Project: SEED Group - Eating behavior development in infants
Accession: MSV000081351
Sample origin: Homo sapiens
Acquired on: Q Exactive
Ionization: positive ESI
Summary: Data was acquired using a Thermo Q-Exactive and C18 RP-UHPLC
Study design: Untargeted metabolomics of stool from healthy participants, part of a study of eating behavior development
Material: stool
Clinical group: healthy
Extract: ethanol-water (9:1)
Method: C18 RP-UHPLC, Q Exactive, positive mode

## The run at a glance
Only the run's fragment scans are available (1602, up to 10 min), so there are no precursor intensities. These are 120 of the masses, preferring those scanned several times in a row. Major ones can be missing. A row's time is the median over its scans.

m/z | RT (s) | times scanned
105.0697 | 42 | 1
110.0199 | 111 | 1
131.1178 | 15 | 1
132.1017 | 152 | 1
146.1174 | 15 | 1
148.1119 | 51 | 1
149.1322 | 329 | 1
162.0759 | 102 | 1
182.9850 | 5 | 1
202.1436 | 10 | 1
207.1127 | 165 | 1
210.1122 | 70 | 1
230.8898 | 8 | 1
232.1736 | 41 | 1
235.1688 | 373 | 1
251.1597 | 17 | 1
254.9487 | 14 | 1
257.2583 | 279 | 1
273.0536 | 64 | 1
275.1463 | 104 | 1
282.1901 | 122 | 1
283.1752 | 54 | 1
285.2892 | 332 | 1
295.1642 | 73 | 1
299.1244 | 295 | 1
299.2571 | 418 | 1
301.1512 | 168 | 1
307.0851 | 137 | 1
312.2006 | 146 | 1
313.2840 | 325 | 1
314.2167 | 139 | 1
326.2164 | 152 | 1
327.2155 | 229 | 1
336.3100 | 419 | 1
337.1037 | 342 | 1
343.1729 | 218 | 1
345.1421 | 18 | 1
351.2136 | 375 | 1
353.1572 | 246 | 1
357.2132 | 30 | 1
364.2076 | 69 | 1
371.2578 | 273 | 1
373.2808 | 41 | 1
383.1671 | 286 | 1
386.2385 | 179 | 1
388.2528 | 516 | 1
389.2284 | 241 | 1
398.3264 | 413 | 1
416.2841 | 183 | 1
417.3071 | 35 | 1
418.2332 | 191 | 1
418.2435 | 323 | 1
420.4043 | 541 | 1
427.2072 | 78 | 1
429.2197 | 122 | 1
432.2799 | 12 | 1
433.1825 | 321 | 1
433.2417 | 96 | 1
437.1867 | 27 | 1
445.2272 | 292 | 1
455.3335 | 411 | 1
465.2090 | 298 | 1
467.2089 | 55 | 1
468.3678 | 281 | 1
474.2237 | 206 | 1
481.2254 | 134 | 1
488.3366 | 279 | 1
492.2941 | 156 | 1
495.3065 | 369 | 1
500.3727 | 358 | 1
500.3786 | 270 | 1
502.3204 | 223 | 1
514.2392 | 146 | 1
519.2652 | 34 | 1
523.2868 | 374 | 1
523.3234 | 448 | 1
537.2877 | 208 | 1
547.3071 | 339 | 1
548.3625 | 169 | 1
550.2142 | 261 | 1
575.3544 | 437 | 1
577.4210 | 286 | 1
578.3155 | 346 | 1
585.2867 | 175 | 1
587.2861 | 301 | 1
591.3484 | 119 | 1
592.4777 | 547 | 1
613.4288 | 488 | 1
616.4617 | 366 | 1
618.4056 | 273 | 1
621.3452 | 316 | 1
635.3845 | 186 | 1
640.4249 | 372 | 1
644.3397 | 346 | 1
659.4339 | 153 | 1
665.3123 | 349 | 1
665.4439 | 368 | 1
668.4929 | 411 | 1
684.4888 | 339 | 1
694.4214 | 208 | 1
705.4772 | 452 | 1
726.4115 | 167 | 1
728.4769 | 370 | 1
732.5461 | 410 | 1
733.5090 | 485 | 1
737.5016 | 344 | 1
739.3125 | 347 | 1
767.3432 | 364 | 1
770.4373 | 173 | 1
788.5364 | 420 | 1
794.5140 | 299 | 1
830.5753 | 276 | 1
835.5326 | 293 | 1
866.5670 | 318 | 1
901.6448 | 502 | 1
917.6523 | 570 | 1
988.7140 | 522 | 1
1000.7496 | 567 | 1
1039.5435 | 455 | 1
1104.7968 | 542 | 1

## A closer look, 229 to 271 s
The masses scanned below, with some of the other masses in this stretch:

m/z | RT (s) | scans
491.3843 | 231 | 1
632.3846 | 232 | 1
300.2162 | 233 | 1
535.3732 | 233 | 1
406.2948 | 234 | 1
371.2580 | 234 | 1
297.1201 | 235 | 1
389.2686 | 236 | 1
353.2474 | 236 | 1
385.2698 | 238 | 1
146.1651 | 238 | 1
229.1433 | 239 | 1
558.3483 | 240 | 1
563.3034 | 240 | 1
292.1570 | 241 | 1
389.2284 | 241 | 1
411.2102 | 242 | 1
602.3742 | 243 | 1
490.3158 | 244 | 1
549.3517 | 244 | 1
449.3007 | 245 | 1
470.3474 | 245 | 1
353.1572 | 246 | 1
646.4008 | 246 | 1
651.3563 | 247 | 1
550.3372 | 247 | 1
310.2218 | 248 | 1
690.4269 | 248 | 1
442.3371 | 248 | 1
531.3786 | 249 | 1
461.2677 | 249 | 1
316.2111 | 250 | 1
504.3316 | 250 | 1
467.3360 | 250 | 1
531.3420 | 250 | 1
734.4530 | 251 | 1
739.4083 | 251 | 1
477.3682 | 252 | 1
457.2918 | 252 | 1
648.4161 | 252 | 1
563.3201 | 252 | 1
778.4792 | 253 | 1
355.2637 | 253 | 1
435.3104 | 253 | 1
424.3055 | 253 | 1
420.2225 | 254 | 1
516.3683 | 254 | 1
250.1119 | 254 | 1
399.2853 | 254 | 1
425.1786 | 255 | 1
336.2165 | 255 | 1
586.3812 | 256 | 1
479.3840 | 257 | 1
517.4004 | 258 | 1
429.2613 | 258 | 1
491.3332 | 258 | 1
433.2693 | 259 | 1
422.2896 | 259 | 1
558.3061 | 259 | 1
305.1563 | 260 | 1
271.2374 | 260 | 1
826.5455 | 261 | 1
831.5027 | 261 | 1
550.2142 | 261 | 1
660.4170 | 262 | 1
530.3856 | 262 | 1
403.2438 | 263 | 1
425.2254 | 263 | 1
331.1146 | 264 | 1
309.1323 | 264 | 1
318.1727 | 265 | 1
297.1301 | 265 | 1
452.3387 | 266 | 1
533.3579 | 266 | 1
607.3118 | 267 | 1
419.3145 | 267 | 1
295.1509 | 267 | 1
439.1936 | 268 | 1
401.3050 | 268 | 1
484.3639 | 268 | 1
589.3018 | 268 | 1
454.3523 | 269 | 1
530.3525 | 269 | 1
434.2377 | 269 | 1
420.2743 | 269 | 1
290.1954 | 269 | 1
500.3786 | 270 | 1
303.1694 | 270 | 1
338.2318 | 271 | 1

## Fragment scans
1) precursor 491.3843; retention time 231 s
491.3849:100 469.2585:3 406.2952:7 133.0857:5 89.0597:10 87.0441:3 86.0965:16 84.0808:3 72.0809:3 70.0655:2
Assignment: Best ion formula, uncertain: C29H51N2O4+.
Fragment ions:
  m/z 491.3849 C29H51N2O4+ (precursor)
  m/z 406.2952 C24H40NO4+
  m/z 87.0441 C4H7O2+
  m/z 86.0965 C5H12N+
  m/z 84.0808 C5H10N+
  m/z 72.0809 C4H10N+
  m/z 70.0655 C4H8N+

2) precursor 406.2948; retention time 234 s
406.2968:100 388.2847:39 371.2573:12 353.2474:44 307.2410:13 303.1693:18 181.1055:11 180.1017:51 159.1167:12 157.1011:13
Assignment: Ion formula C24H40NO4+; adduct and structure open. Likely class: Steroids and steroid derivatives.
Fragment ions:
  m/z 406.2968 C24H40NO4+ (precursor)
  m/z 388.2847 C24H38NO3+
  m/z 371.2573 C24H35O3+
  m/z 353.2474 C24H33O2+
  m/z 307.2410 C23H31+
  m/z 180.1017 C10H14NO2+
  m/z 159.1167 C12H15+
  m/z 157.1011 C12H13+

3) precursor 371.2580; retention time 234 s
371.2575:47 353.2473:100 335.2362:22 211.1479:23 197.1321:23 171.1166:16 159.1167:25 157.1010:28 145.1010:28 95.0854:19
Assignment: Ion formula C24H35O3+; adduct and structure open. Likely class: Steroids and steroid derivatives.
Fragment ions:
  m/z 371.2575 C24H35O3+ (precursor)
  m/z 353.2473 C24H33O2+
  m/z 335.2362 C24H31O+
  m/z 211.1479 C16H19+
  m/z 197.1321 C15H17+
  m/z 171.1166 C13H15+
  m/z 159.1167 C12H15+
  m/z 157.1010 C12H13+
  m/z 145.1010 C11H13+
  m/z 95.0854 C7H11+

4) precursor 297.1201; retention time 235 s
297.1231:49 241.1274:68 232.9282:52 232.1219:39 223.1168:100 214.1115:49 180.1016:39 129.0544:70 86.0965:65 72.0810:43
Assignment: Fragments with one fitting formula: 129.0544 C6H9O3+, 86.0965 C5H12N+, 72.0810 C4H10N+.

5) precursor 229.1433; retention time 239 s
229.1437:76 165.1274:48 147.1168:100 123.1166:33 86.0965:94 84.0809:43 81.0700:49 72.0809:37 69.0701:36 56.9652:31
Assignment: Losses from the precursor: CH2O2 + H2O to 165.1274. Fragments with one fitting formula: 165.1274 C11H17O+, 123.1166 C9H15+, 86.0965 C5H12N+, 84.0809 C5H10N+, 81.0700 C6H9+, 72.0809 C4H10N+, 69.0701 C5H9+.

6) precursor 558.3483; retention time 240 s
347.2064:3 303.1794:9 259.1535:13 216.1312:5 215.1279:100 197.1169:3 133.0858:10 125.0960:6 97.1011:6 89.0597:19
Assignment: C25H52NO12+; most likely C25H48O12 as [M+NH4]+. No structure assigned.
Fragment ions:
  m/z 303.1794 C15H27O6+
  m/z 259.1535 C13H23O5+
  m/z 215.1279 C11H19O4+
  m/z 125.0960 C8H13O+
  m/z 97.1011 C7H13+
  m/z 89.0597 C4H9O2+
Chance of each structure for C25H48O12 [M+NH4]+:
  13% O=C(O)CCCCCCCC(=O)OCCOCCOCCOCCOCCOCCOCCOCCO (in silico)
  9% O=C(CCCCCCCC(=O)OCCOCCOCCOCCO)OCCOCCOCCOCCO (in silico)
  78% other

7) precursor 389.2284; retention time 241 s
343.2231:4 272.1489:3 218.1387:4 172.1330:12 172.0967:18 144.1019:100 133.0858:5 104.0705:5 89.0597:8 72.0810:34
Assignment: [M+H]+ of C18H32N2O7; best candidate, uncertain: CC(O)C(=O)NC(C(=O)OC(C(=O)NC(C(=O)O)C(C)C)C(C)C)C(C)C. Likely class: Peptidomimetics.
Fragment ions:
  m/z 343.2231 C17H31N2O5+
  m/z 172.1330 C9H18NO2+
  m/z 172.0967 C8H14NO3+
  m/z 144.1019 C7H14NO2+
  m/z 104.0705 C4H10NO2+
  m/z 89.0597 C4H9O2+
  m/z 72.0810 C4H10N+
Chance of each structure for C18H32N2O7 [M+H]+:
  66% CC(O)C(=O)NC(C(=O)OC(C(=O)NC(C(=O)O)C(C)C)C(C)C)C(C)C
  34% other

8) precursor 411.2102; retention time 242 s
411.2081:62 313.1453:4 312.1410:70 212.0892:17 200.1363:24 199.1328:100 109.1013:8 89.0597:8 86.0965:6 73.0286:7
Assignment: Elutes with scan 7, and together they fit one molecule, C18H32N2O7, as [M+H]+ there and [M+Na]+ here. [M+Na]+ of C18H32N2O7; best candidate, uncertain: CC(O)C(=O)NC(C(=O)OC(C(=O)NC(C(=O)O)C(C)C)C(C)C)C(C)C. Another ion of the same compound would help confirm this.
Fragment ions:
  m/z 411.2081 C18H32N2NaO7+ (precursor)
  m/z 312.1410 C13H23NNaO6+
  m/z 212.0892 C8H15NNaO4+
  m/z 199.1328 C11H19O3+
  m/z 109.1013 C8H13+
  m/z 89.0597 C4H9O2+
  m/z 86.0965 C5H12N+
  m/z 73.0286 C3H5O2+

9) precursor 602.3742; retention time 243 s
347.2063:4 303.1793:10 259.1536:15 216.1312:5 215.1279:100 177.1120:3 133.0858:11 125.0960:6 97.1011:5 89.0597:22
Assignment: C27H56NO13+; most likely C27H52O13 as [M+NH4]+. No structure assigned.
Fragment ions:
  m/z 303.1793 C15H27O6+
  m/z 259.1536 C13H23O5+
  m/z 215.1279 C11H19O4+
  m/z 125.0960 C8H13O+
  m/z 97.1011 C7H13+
  m/z 89.0597 C4H9O2+
Chance of each structure for C27H52O13 [M+NH4]+:
  15% O=C(O)CCCCCCCC(=O)OCCOCCOCCOCCOCCOCCOCCOCCOCCO (in silico)
  7% O=C(CCCCCCCC(=O)OCCOCCOCCOCCOCCO)OCCOCCOCCOCCO (in silico)
  78% other

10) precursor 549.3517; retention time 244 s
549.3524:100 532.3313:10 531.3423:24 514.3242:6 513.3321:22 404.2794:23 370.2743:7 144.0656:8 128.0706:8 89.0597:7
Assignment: Best ion formula, uncertain: C30H49N2O7+.
Fragment ions:
  m/z 549.3524 C30H49N2O7+ (precursor)
  m/z 531.3423 C30H47N2O6+
  m/z 513.3321 C30H45N2O5+
  m/z 404.2794 C24H38NO4+
  m/z 370.2743 C24H36NO2+
  m/z 144.0656 C6H10NO3+
  m/z 128.0706 C6H10NO2+

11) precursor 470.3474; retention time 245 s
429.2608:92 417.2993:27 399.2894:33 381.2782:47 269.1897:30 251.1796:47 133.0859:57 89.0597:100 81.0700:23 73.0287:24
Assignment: C26H48NO6+; most likely C26H44O6 as [M+NH4]+. No structure assigned. Likely class: Steroids and steroid derivatives. This scan alone may not settle the call.
Fragment ions:
  m/z 417.2993 C26H41O4+
  m/z 399.2894 C26H39O3+
  m/z 381.2782 C26H37O2+
  m/z 251.1796 C19H23+
  m/z 81.0700 C6H9+
  m/z 73.0287 C3H5O2+
Chance of each structure for C26H44O6 [M+NH4]+:
  7% CCC1C(O)C2C(CC(O)C3(C)C2CC(O)C3C(C)CCC(=O)O)C2(C)CCC(O)CC12
  3% CC(C=CC(C)C1CC(O)C2C1(C)CCC1C3(C)CCC(O)C(O)C3C(O)CC12O)CO
  90% other

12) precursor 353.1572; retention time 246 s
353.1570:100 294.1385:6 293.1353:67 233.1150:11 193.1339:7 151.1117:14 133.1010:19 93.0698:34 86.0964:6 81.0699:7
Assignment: C16H26NaO7+; most likely C16H26O7 as [M+Na]+. No structure assigned.
Fragment ions:
  m/z 353.1570 C16H26NaO7+ (precursor)
  m/z 293.1353 C14H22NaO5+
  m/z 233.1150 C12H18NaO3+
  m/z 151.1117 C10H15O+
  m/z 93.0698 C7H9+
  m/z 81.0699 C6H9+

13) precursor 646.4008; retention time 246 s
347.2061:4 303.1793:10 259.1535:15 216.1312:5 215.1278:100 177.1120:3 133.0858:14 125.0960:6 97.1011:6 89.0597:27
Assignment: C29H60NO14+; most likely C29H56O14 as [M+NH4]+. No structure assigned.
Fragment ions:
  m/z 347.2061 C17H31O7+
  m/z 303.1793 C15H27O6+
  m/z 259.1535 C13H23O5+
  m/z 215.1278 C11H19O4+
  m/z 125.0960 C8H13O+
  m/z 97.1011 C7H13+
  m/z 89.0597 C4H9O2+
Chance of each structure for C29H56O14 [M+NH4]+:
  16% O=C(O)CCCCCCCC(=O)OCCOCCOCCOCCOCCOCCOCCOCCOCCOCCO (in silico)
  84% other

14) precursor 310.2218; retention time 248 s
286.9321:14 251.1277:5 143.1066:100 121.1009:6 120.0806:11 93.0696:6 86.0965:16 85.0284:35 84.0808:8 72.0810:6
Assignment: Best ion formula, uncertain: C14H32NO6+.
Fragment ions:
  m/z 143.1066 C8H15O2+
  m/z 121.1009 C9H13+
  m/z 120.0806 C8H10N+
  m/z 93.0696 C7H9+
  m/z 86.0965 C5H12N+
  m/z 85.0284 C4H5O2+
  m/z 84.0808 C5H10N+
  m/z 72.0810 C4H10N+
Chance of each structure for C14H28O6 [M+NH4]+:
  10% 2-[2-[2-(2-hydroxyethoxy)ethoxy]ethoxy]ethyl hexanoate, CCCCCC(=O)OCCOCCOCCOCCO
  90% other

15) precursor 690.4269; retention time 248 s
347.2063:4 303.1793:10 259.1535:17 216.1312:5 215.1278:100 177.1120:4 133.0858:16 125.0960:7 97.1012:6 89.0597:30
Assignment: C31H64NO15+; most likely C31H60O15 as [M+NH4]+. No structure assigned.
Fragment ions:
  m/z 347.2063 C17H31O7+
  m/z 303.1793 C15H27O6+
  m/z 259.1535 C13H23O5+
  m/z 215.1278 C11H19O4+
  m/z 125.0960 C8H13O+
  m/z 97.1012 C7H13+
  m/z 89.0597 C4H9O2+
Chance of each structure for C31H60O15 [M+NH4]+:
  20% O=C(O)CCCCCCCC(=O)OCCOCCOCCOCCOCCOCCOCCOCCOCCOCCOCCO (in silico)
  80% other

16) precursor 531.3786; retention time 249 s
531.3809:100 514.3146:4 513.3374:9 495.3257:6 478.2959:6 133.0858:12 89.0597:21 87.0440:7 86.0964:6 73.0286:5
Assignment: Fragments with one fitting formula: 89.0597 C4H9O2+, 87.0440 C4H7O2+, 86.0964 C5H12N+, 73.0286 C3H5O2+.

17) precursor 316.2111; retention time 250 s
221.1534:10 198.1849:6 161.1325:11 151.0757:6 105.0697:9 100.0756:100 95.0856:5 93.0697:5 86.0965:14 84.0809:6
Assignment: Best ion formula, uncertain: C16H30NO5+.
Fragment ions:
  m/z 221.1534 C14H21O2+
  m/z 198.1849 C12H24NO+
  m/z 161.1325 C12H17+
  m/z 151.0757 C9H11O2+
  m/z 105.0697 C8H9+
  m/z 100.0756 C5H10NO+
  m/z 95.0856 C7H11+
  m/z 93.0697 C7H9+
  m/z 86.0965 C5H12N+
  m/z 84.0809 C5H10N+

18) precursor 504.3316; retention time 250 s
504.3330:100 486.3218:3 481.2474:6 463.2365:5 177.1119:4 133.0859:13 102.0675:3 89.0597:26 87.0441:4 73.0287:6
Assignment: Best ion formula, uncertain: C29H46NO6+. This scan alone may not settle the call.
Fragment ions:
  m/z 504.3330 C29H46NO6+ (precursor)
  m/z 486.3218 C29H44NO5+
  m/z 87.0441 C4H7O2+
  m/z 73.0287 C3H5O2+

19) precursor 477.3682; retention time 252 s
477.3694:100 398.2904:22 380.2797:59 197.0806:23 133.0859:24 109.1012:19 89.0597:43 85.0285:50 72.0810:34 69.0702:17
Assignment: Best ion formula, uncertain: C28H49N2O4+.
Fragment ions:
  m/z 477.3694 C28H49N2O4+ (precursor)
  m/z 380.2797 C22H38NO4+
  m/z 197.0806 C10H13O4+
  m/z 109.1012 C8H13+
  m/z 85.0285 C4H5O2+
  m/z 72.0810 C4H10N+
  m/z 69.0702 C5H9+

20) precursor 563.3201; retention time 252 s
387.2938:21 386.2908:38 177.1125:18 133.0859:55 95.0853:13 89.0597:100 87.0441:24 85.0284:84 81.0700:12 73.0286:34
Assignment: Fragments with one fitting formula: 95.0853 C7H11+, 89.0597 C4H9O2+, 87.0441 C4H7O2+, 85.0284 C4H5O2+, 81.0700 C6H9+, 73.0286 C3H5O2+.

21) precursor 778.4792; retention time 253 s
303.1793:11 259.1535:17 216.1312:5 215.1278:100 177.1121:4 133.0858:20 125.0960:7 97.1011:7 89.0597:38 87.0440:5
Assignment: C35H72NO17+; most likely C35H68O17 as [M+NH4]+. No structure assigned.
Fragment ions:
  m/z 303.1793 C15H27O6+
  m/z 259.1535 C13H23O5+
  m/z 215.1278 C11H19O4+
  m/z 177.1121 C8H17O4+
  m/z 125.0960 C8H13O+
  m/z 97.1011 C7H13+
  m/z 89.0597 C4H9O2+
  m/z 87.0440 C4H7O2+
Chance of each structure for C35H68O17 [M+NH4]+:
  22% O=C(O)CCCCCCCC(=O)OCCOCCOCCOCCOCCOCCOCCOCCOCCOCCOCCOCCOCCO (in silico)
  78% other

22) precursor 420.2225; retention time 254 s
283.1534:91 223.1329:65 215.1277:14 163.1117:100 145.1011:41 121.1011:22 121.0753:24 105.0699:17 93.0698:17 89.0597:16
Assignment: C19H34NO9+; most likely C19H30O9 as [M+NH4]+. No structure assigned.
Fragment ions:
  m/z 283.1534 C15H23O5+
  m/z 223.1329 C13H19O3+
  m/z 215.1277 C11H19O4+
  m/z 163.1117 C11H15O+
  m/z 145.1011 C11H13+
  m/z 121.1011 C9H13+
  m/z 105.0699 C8H9+
  m/z 93.0698 C7H9+
  m/z 89.0597 C4H9O2+
Chance of each structure for C19H30O9 [M+NH4]+:
  7% CC(=O)OCC(OC(C)=O)C(OC(C)=O)C1OC(C)(C)CC(OC(C)=O)C1C
  3% CCC(OC(C)=O)C(C)C1OC(OC(C)=O)(C(=O)OC)CC(OC(C)=O)C1C
  90% other

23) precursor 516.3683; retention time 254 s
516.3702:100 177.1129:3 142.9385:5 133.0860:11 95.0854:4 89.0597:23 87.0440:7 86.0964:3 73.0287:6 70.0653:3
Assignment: Best ion formula, uncertain: C31H50NO5+.
Fragment ions:
  m/z 516.3702 C31H50NO5+ (precursor)
  m/z 95.0854 C7H11+
  m/z 87.0440 C4H7O2+
  m/z 86.0964 C5H12N+
  m/z 73.0287 C3H5O2+
  m/z 70.0653 C4H8N+

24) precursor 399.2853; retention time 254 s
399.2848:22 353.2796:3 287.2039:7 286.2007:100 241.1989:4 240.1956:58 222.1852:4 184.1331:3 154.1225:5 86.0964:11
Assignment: Best ion formula, uncertain: C21H39N2O5+.
Fragment ions:
  m/z 399.2848 C21H39N2O5+ (precursor)
  m/z 286.2007 C15H28NO4+
  m/z 240.1956 C14H26NO2+
  m/z 154.1225 C9H16NO+
  m/z 86.0964 C5H12N+

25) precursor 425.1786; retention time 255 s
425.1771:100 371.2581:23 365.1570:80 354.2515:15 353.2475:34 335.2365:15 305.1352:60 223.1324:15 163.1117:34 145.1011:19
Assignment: Elutes with scan 22, and the two masses fit one molecule, C19H30O9, as [M+NH4]+ there and [M+Na]+ here. That would make the ion C19H30NaO9+.
Fragment ions:
  m/z 425.1771 C19H30NaO9+ (precursor)
  m/z 365.1570 C17H26NaO7+
  m/z 305.1352 C15H22NaO5+
  m/z 223.1324 C13H19O3+
  m/z 163.1117 C11H15O+
  m/z 145.1011 C11H13+
Chance of each structure for C19H30O9 [M+Na]+:
  7% CCC(OC(C)=O)C(C)C1OC(OC(C)=O)(C(=O)OC)CC(OC(C)=O)C1C
  5% CC(=O)OCC(OC(C)=O)C(OC(C)=O)C1OC(C)(C)CC(OC(C)=O)C1C
  4% CCC(OC(C)=O)C(OC(C)=O)C1OC(C)(C(=O)OC)CC(OC(C)=O)C1C
  4% CCC(OC(C)=O)C(OC(C)=O)C1OC(OC(C)=O)(C(=O)OC)CC(C)C1C
  80% other

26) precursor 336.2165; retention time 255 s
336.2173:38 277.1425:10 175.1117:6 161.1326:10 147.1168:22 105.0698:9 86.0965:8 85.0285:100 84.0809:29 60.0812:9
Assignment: Ion formula C19H30NO4+; adduct and structure open. Likely class: Fatty Acyls.
Fragment ions:
  m/z 336.2173 C19H30NO4+ (precursor)
  m/z 277.1425 C16H21O4+
  m/z 175.1117 C12H15O+
  m/z 161.1326 C12H17+
  m/z 147.1168 C11H15+
  m/z 105.0698 C8H9+
  m/z 86.0965 C5H12N+
  m/z 85.0285 C4H5O2+
  m/z 84.0809 C5H10N+
  m/z 60.0812 C3H10N+

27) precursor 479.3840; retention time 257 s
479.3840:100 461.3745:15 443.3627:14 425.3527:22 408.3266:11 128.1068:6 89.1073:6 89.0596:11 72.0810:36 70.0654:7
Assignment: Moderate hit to Putrescine-CA, CC(CCC(=O)NCCCCN)C1CCC2C3C(O)CC4CC(O)CCC4(C)C3CC(O)C12C; C28H50N2O4 as [M+H]+. The formula is firmer than the structure.
Fragment ions:
  m/z 479.3840 C28H51N2O4+ (precursor)
  m/z 461.3745 C28H49N2O3+
  m/z 443.3627 C28H47N2O2+
  m/z 425.3527 C28H45N2O+
  m/z 408.3266 C28H42NO+
  m/z 128.1068 C7H14NO+
  m/z 89.1073 C4H13N2+
  m/z 72.0810 C4H10N+

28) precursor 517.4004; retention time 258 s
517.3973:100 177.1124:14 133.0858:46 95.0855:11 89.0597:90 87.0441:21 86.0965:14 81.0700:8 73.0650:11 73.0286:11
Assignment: Fragments with one fitting formula: 95.0855 C7H11+, 89.0597 C4H9O2+, 87.0441 C4H7O2+, 86.0965 C5H12N+, 81.0700 C6H9+, 73.0650 C4H9O+, 73.0286 C3H5O2+.

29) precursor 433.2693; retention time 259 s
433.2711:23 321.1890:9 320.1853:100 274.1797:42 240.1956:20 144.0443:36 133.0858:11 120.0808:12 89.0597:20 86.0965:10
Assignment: C24H37N2O5+; most likely C24H36N2O5 as [M+H]+. No structure assigned. Likely class: Carboxylic acids and derivatives.
Fragment ions:
  m/z 433.2711 C24H37N2O5+ (precursor)
  m/z 320.1853 C18H26NO4+
  m/z 274.1797 C17H24NO2+
  m/z 240.1956 C14H26NO2+
  m/z 144.0443 C9H6NO+
  m/z 120.0808 C8H10N+
  m/z 86.0965 C5H12N+

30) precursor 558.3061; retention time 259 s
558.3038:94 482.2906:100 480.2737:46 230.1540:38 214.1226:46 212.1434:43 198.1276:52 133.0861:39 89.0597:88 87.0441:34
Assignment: The ion is best explained as C31H44NO8+.
Fragment ions:
  m/z 558.3038 C31H44NO8+ (precursor)
  m/z 482.2906 C29H40NO5+
  m/z 480.2737 C29H38NO5+
  m/z 230.1540 C15H20NO+
  m/z 214.1226 C14H16NO+
  m/z 212.1434 C15H18N+
  m/z 198.1276 C14H16N+
  m/z 87.0441 C4H7O2+

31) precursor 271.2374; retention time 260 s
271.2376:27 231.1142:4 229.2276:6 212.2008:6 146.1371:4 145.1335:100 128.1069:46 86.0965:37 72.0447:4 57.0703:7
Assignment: C15H31N2O2+; most likely C15H30N2O2 as [M+H]+. No structure assigned.
Fragment ions:
  m/z 271.2376 C15H31N2O2+ (precursor)
  m/z 229.2276 C13H29N2O+
  m/z 212.2008 C13H26NO+
  m/z 145.1335 C7H17N2O+
  m/z 128.1069 C7H14NO+
  m/z 86.0965 C5H12N+
  m/z 72.0447 C3H6NO+
  m/z 57.0703 C4H9+
Chance of each structure for C15H30N2O2 [M+H]+:
  22% CCCCCCCC(=O)NCCCCCNC(C)=O (in silico)
  78% other

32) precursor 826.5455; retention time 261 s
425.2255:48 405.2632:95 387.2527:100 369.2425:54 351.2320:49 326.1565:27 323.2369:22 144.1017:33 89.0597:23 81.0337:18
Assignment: [2M+NH4]+ of C24H36O5; a weak lead is 3a-7,12-diketo-cholanic-acid, CC(CCC(=O)O)C1CCC2C3C(=O)CC4CC(O)CCC4(C)C3CC(=O)C12C or something close to it. Another ion of the same compound would help confirm this.
Fragment ions:
  m/z 425.2255 C33H29+
  m/z 405.2632 C24H37O5+
  m/z 387.2527 C24H35O4+
  m/z 369.2425 C24H33O3+
  m/z 351.2320 C24H31O2+
  m/z 323.2369 C23H31O+
  m/z 144.1017 C7H14NO2+
  m/z 81.0337 C5H5O+

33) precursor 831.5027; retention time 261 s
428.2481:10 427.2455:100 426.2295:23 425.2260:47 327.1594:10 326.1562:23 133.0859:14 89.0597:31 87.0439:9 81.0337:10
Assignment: Elutes with scan 32, and the two masses fit one molecule, C24H36O5, as [2M+NH4]+ there and [2M+Na]+ here. So this ion is probably C48H72NaO10+.
Fragment ions:
  m/z 427.2455 C24H36NaO5+
  m/z 425.2260 C33H29+
  m/z 87.0439 C4H7O2+
  m/z 81.0337 C5H5O+

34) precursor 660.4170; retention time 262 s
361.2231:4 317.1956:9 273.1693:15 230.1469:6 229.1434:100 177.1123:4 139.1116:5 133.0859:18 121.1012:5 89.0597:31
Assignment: C30H62NO14+; most likely C30H58O14 as [M+NH4]+. No structure assigned.
Fragment ions:
  m/z 317.1956 C16H29O6+
  m/z 273.1693 C14H25O5+
  m/z 229.1434 C12H21O4+
  m/z 139.1116 C9H15O+
  m/z 121.1012 C9H13+
  m/z 89.0597 C4H9O2+
Chance of each structure for C30H58O14 [M+NH4]+:
  11% O=C(CCCCCCCCC(=O)OCCOCCOCCOCCOCCO)OCCOCCOCCOCCOCCO (in silico)
  5% O=C(O)CCCCCCCCC(=O)OCCOCCOCCOCCOCCOCCOCCOCCOCCOCCO (in silico)
  84% other

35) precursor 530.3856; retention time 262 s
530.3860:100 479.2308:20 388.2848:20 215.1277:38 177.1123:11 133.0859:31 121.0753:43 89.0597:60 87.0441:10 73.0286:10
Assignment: Best ion formula, uncertain: C32H52NO5+. This scan alone may not settle the call.
Fragment ions:
  m/z 530.3860 C32H52NO5+ (precursor)
  m/z 388.2848 C24H38NO3+
  m/z 215.1277 C11H19O4+
  m/z 87.0441 C4H7O2+
  m/z 73.0286 C3H5O2+

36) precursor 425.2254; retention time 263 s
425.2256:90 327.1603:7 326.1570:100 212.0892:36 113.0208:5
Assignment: C19H34N2NaO7+; most likely C19H34N2O7 as [M+Na]+. No structure assigned.
Fragment ions:
  m/z 425.2256 C19H34N2NaO7+ (precursor)
  m/z 326.1570 C14H25NNaO6+
  m/z 212.0892 C8H15NNaO4+
  m/z 113.0208 C3H6NaO3+

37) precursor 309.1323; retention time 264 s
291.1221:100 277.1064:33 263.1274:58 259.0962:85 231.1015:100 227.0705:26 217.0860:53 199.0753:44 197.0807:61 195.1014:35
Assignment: Best formula C16H20O6 as [M+H]+; not identified further.
Fragment ions:
  m/z 291.1221 C16H19O5+
  m/z 277.1064 C15H17O5+
  m/z 263.1274 C15H19O4+
  m/z 259.0962 C15H15O4+
  m/z 231.1015 C14H15O3+
  m/z 227.0705 C14H11O3+
  m/z 217.0860 C13H13O3+
  m/z 199.0753 C13H11O2+
  m/z 197.0807 C10H13O4+
  m/z 195.1014 C11H15O3+

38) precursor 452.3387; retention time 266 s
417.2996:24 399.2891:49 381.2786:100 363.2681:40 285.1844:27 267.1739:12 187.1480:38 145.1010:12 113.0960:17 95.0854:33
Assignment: C26H46NO5+; most likely C26H42O5 as [M+NH4]+. No structure assigned. Likely class: Steroids and steroid derivatives.
Fragment ions:
  m/z 417.2996 C26H41O4+
  m/z 399.2891 C26H39O3+
  m/z 381.2786 C26H37O2+
  m/z 363.2681 C26H35O+
  m/z 187.1480 C14H19+
  m/z 145.1010 C11H13+
  m/z 113.0960 C7H13O+
  m/z 95.0854 C7H11+

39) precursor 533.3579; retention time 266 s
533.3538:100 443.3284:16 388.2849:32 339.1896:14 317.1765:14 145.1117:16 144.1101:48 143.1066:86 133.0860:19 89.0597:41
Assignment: Fragments with one fitting formula: 143.1066 C8H15O2+, 89.0597 C4H9O2+.

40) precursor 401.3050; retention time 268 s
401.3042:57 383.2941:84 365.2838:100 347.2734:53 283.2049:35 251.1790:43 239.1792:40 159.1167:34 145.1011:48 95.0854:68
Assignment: Level 3: related to the [M+H-2H2O]+ ion of 5beta-Bufol, CC(CCCC(C)(O)CO)C1CCC2C3C(O)CC4CC(O)CCC4(C)C3CC(O)C12C, with -CH4 (-16.0313 Da). That gives C26H41O3+. Treat the relationship as a lead only.
Fragment ions:
  m/z 401.3042 C26H41O3+ (precursor)
  m/z 383.2941 C26H39O2+
  m/z 365.2838 C26H37O+
  m/z 347.2734 C26H35+
  m/z 283.2049 C20H27O+
  m/z 239.1792 C18H23+
  m/z 159.1167 C12H15+
  m/z 145.1011 C11H13+
  m/z 95.0854 C7H11+

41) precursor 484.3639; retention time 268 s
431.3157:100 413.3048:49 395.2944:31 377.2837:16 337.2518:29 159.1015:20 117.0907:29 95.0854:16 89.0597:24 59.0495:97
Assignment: Best ion formula, uncertain: C27H50NO6+. Another ion of the same compound would help confirm this.
Fragment ions:
  m/z 431.3157 C27H43O4+
  m/z 413.3048 C27H41O3+
  m/z 395.2944 C27H39O2+
  m/z 337.2518 C24H33O+
  m/z 159.1015 C8H15O3+
  m/z 117.0907 C6H13O2+
  m/z 95.0854 C7H11+
  m/z 59.0495 C3H7O+

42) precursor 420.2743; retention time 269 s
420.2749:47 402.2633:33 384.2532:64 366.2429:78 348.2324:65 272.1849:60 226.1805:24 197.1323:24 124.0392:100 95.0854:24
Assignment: Ion formula C24H38NO5+; adduct and structure open.
Fragment ions:
  m/z 420.2749 C24H38NO5+ (precursor)
  m/z 402.2633 C24H36NO4+
  m/z 384.2532 C24H34NO3+
  m/z 366.2429 C24H32NO2+
  m/z 348.2324 C24H30NO+
  m/z 272.1849 C14H26NO4+
  m/z 226.1805 C13H24NO2+
  m/z 197.1323 C15H17+
  m/z 124.0392 C6H6NO2+
  m/z 95.0854 C7H11+

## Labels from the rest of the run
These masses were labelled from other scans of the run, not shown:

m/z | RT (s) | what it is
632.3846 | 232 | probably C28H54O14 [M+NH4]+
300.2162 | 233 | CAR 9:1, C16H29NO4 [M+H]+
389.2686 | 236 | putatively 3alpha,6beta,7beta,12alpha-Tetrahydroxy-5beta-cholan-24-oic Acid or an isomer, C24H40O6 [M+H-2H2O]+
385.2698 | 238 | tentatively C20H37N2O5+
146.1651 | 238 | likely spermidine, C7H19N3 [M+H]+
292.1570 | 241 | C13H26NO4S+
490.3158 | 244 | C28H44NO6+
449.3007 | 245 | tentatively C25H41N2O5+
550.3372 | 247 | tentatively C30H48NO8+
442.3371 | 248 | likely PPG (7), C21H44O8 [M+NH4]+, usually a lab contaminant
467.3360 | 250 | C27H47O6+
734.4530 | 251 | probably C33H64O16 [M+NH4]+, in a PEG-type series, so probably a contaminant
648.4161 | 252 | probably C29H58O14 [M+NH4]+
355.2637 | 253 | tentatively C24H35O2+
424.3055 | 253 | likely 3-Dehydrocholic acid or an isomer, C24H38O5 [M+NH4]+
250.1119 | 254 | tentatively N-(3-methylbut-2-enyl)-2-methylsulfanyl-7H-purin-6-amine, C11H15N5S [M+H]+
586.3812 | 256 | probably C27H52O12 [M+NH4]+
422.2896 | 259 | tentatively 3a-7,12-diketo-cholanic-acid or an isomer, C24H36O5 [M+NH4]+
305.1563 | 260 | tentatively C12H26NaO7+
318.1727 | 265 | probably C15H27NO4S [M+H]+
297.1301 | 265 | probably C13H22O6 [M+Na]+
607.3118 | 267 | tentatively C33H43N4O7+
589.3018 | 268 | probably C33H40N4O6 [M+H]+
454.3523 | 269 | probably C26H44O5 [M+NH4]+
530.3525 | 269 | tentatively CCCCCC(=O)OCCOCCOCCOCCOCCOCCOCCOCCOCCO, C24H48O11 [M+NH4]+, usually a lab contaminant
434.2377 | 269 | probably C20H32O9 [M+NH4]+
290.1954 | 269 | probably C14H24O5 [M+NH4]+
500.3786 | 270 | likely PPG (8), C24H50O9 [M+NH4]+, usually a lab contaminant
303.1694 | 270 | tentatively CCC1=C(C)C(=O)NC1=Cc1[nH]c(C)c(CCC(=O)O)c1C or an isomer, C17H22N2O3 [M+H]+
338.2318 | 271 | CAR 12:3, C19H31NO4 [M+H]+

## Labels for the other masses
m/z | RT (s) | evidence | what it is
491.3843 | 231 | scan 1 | tentatively C29H51N2O4+
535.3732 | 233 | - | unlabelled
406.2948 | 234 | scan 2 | C24H40NO4+
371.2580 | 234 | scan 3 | C24H35O3+
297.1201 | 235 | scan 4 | unlabelled
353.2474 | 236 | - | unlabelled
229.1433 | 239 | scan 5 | unlabelled
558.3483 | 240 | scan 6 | probably C25H48O12 [M+NH4]+, in a PEG-type series, so probably a contaminant
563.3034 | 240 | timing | probably [M+Na]+ of the molecule that gives 558.3483 (C25H48O12), in a PEG-type series, so probably a contaminant
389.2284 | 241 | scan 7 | tentatively CC(O)C(=O)NC(C(=O)OC(C(=O)NC(C(=O)O)C(C)C)C(C)C)C(C)C, C18H32N2O7 [M+H]+
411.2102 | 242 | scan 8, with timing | probably [M+Na]+ of the molecule that gives 389.2284 (C18H32N2O7)
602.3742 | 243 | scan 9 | probably C27H52O13 [M+NH4]+, in a PEG-type series, so probably a contaminant
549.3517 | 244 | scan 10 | tentatively C30H49N2O7+
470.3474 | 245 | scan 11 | probably C26H44O6 [M+NH4]+
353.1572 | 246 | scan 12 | probably C16H26O7 [M+Na]+
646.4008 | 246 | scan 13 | probably C29H56O14 [M+NH4]+, in a PEG-type series, so probably a contaminant
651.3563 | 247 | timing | probably [M+Na]+ of the molecule that gives 646.4008 (C29H56O14), in a PEG-type series, so probably a contaminant
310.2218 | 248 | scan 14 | tentatively C14H32NO6+
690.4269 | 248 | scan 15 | probably C31H60O15 [M+NH4]+, in a PEG-type series, so probably a contaminant
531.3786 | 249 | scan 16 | unlabelled
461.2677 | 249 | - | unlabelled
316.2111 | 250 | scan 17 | tentatively C16H30NO5+
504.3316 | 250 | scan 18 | tentatively C29H46NO6+
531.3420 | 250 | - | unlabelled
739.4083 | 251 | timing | probably [M+Na]+ of the molecule that gives 734.4530 (C33H64O16), in a PEG-type series, so probably a contaminant
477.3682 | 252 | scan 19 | tentatively C28H49N2O4+
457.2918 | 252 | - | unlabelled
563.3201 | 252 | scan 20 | unlabelled
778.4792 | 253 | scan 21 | probably C35H68O17 [M+NH4]+, in a PEG-type series, so probably a contaminant
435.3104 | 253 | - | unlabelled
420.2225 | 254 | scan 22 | probably C19H30O9 [M+NH4]+
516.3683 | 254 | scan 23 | tentatively C31H50NO5+
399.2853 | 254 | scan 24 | tentatively C21H39N2O5+
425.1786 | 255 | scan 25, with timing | probably [M+Na]+ of the molecule that gives 420.2225 (C19H30O9)
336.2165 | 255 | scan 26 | C19H30NO4+
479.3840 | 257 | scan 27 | tentatively Putrescine-CA or an isomer, C28H50N2O4 [M+H]+
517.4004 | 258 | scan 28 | unlabelled
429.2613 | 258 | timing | probably [M+Na]+ of the molecule that gives 424.3055 (likely 3-Dehydrocholic acid or an isomer)
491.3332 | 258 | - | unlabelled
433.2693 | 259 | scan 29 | probably C24H36N2O5 [M+H]+
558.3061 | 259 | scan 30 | C31H44NO8+
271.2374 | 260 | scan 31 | probably C15H30N2O2 [M+H]+
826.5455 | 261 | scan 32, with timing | probably [2M+NH4]+ of the molecule that gives 422.2896 (tentatively 3a-7,12-diketo-cholanic-acid or an isomer)
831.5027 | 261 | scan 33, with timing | probably [2M+Na]+ of the molecule that gives 422.2896 (tentatively 3a-7,12-diketo-cholanic-acid or an isomer)
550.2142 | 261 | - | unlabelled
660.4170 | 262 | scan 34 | probably C30H58O14 [M+NH4]+
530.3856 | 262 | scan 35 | tentatively C32H52NO5+
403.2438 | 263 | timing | probably [M+H]+ of the molecule that gives 425.2254 (C19H34N2O7)
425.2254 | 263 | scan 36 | probably C19H34N2O7 [M+Na]+
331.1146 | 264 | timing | probably [M+Na]+ of the molecule that gives 309.1323 (C16H20O6)
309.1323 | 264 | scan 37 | probably C16H20O6 [M+H]+
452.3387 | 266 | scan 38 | probably C26H42O5 [M+NH4]+
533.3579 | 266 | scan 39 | unlabelled
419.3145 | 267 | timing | probably [M+H-H2O]+ of the molecule that gives 454.3523 (C26H44O5)
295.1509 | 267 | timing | probably [M+Na]+ of the molecule that gives 290.1954 (C14H24O5)
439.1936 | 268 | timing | probably [M+Na]+ of the molecule that gives 434.2377 (C20H32O9)
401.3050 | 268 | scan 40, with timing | probably [M+H-2H2O]+ of the molecule that gives 454.3523 (C26H44O5)
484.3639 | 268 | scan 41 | tentatively C27H50NO6+
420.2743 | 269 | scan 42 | C24H38NO5+

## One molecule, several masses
- At 240 s, 2 masses probably come from one molecule, C25H48O12, in a PEG-type series, so probably a contaminant: 558.3483 [M+NH4]+ and 563.3034 [M+Na]+.
- At 241 s, 2 masses probably come from one molecule, tentatively CC(O)C(=O)NC(C(=O)OC(C(=O)NC(C(=O)O)C(C)C)C(C)C)C(C)C (C18H32N2O7): 389.2284 [M+H]+ and 411.2102 [M+Na]+.
- At 246 s, 2 masses probably come from one molecule, C29H56O14, in a PEG-type series, so probably a contaminant: 646.4008 [M+NH4]+ and 651.3563 [M+Na]+.
- At 251 s, 2 masses probably come from one molecule, C33H64O16, in a PEG-type series, so probably a contaminant: 734.4530 [M+NH4]+ and 739.4083 [M+Na]+.
- At 253 s, 2 masses probably come from one molecule, likely 3-Dehydrocholic acid or an isomer (C24H38O5): 424.3055 [M+NH4]+ and 429.2613 [M+Na]+.
- At 254 s, 2 masses probably come from one molecule, C19H30O9: 420.2225 [M+NH4]+ and 425.1786 [M+Na]+.
- At 259 s, 3 masses probably come from one molecule, tentatively 3a-7,12-diketo-cholanic-acid or an isomer (C24H36O5): 422.2896 [M+NH4]+, 831.5027 [2M+Na]+ and 826.5455 [2M+NH4]+.
- At 263 s, 2 masses probably come from one molecule, C19H34N2O7: 425.2254 [M+Na]+ and 403.2438 [M+H]+.
- At 264 s, 2 masses probably come from one molecule, C16H20O6: 309.1323 [M+H]+ and 331.1146 [M+Na]+.
- At 269 s, 3 masses probably come from one molecule, C26H44O5: 454.3523 [M+NH4]+, 419.3145 [M+H-H2O]+ and 401.3050 [M+H-2H2O]+.
- At 269 s, 2 masses probably come from one molecule, C20H32O9: 434.2377 [M+NH4]+ and 439.1936 [M+Na]+.
- At 269 s, 2 masses probably come from one molecule, C14H24O5: 290.1954 [M+NH4]+ and 295.1509 [M+Na]+.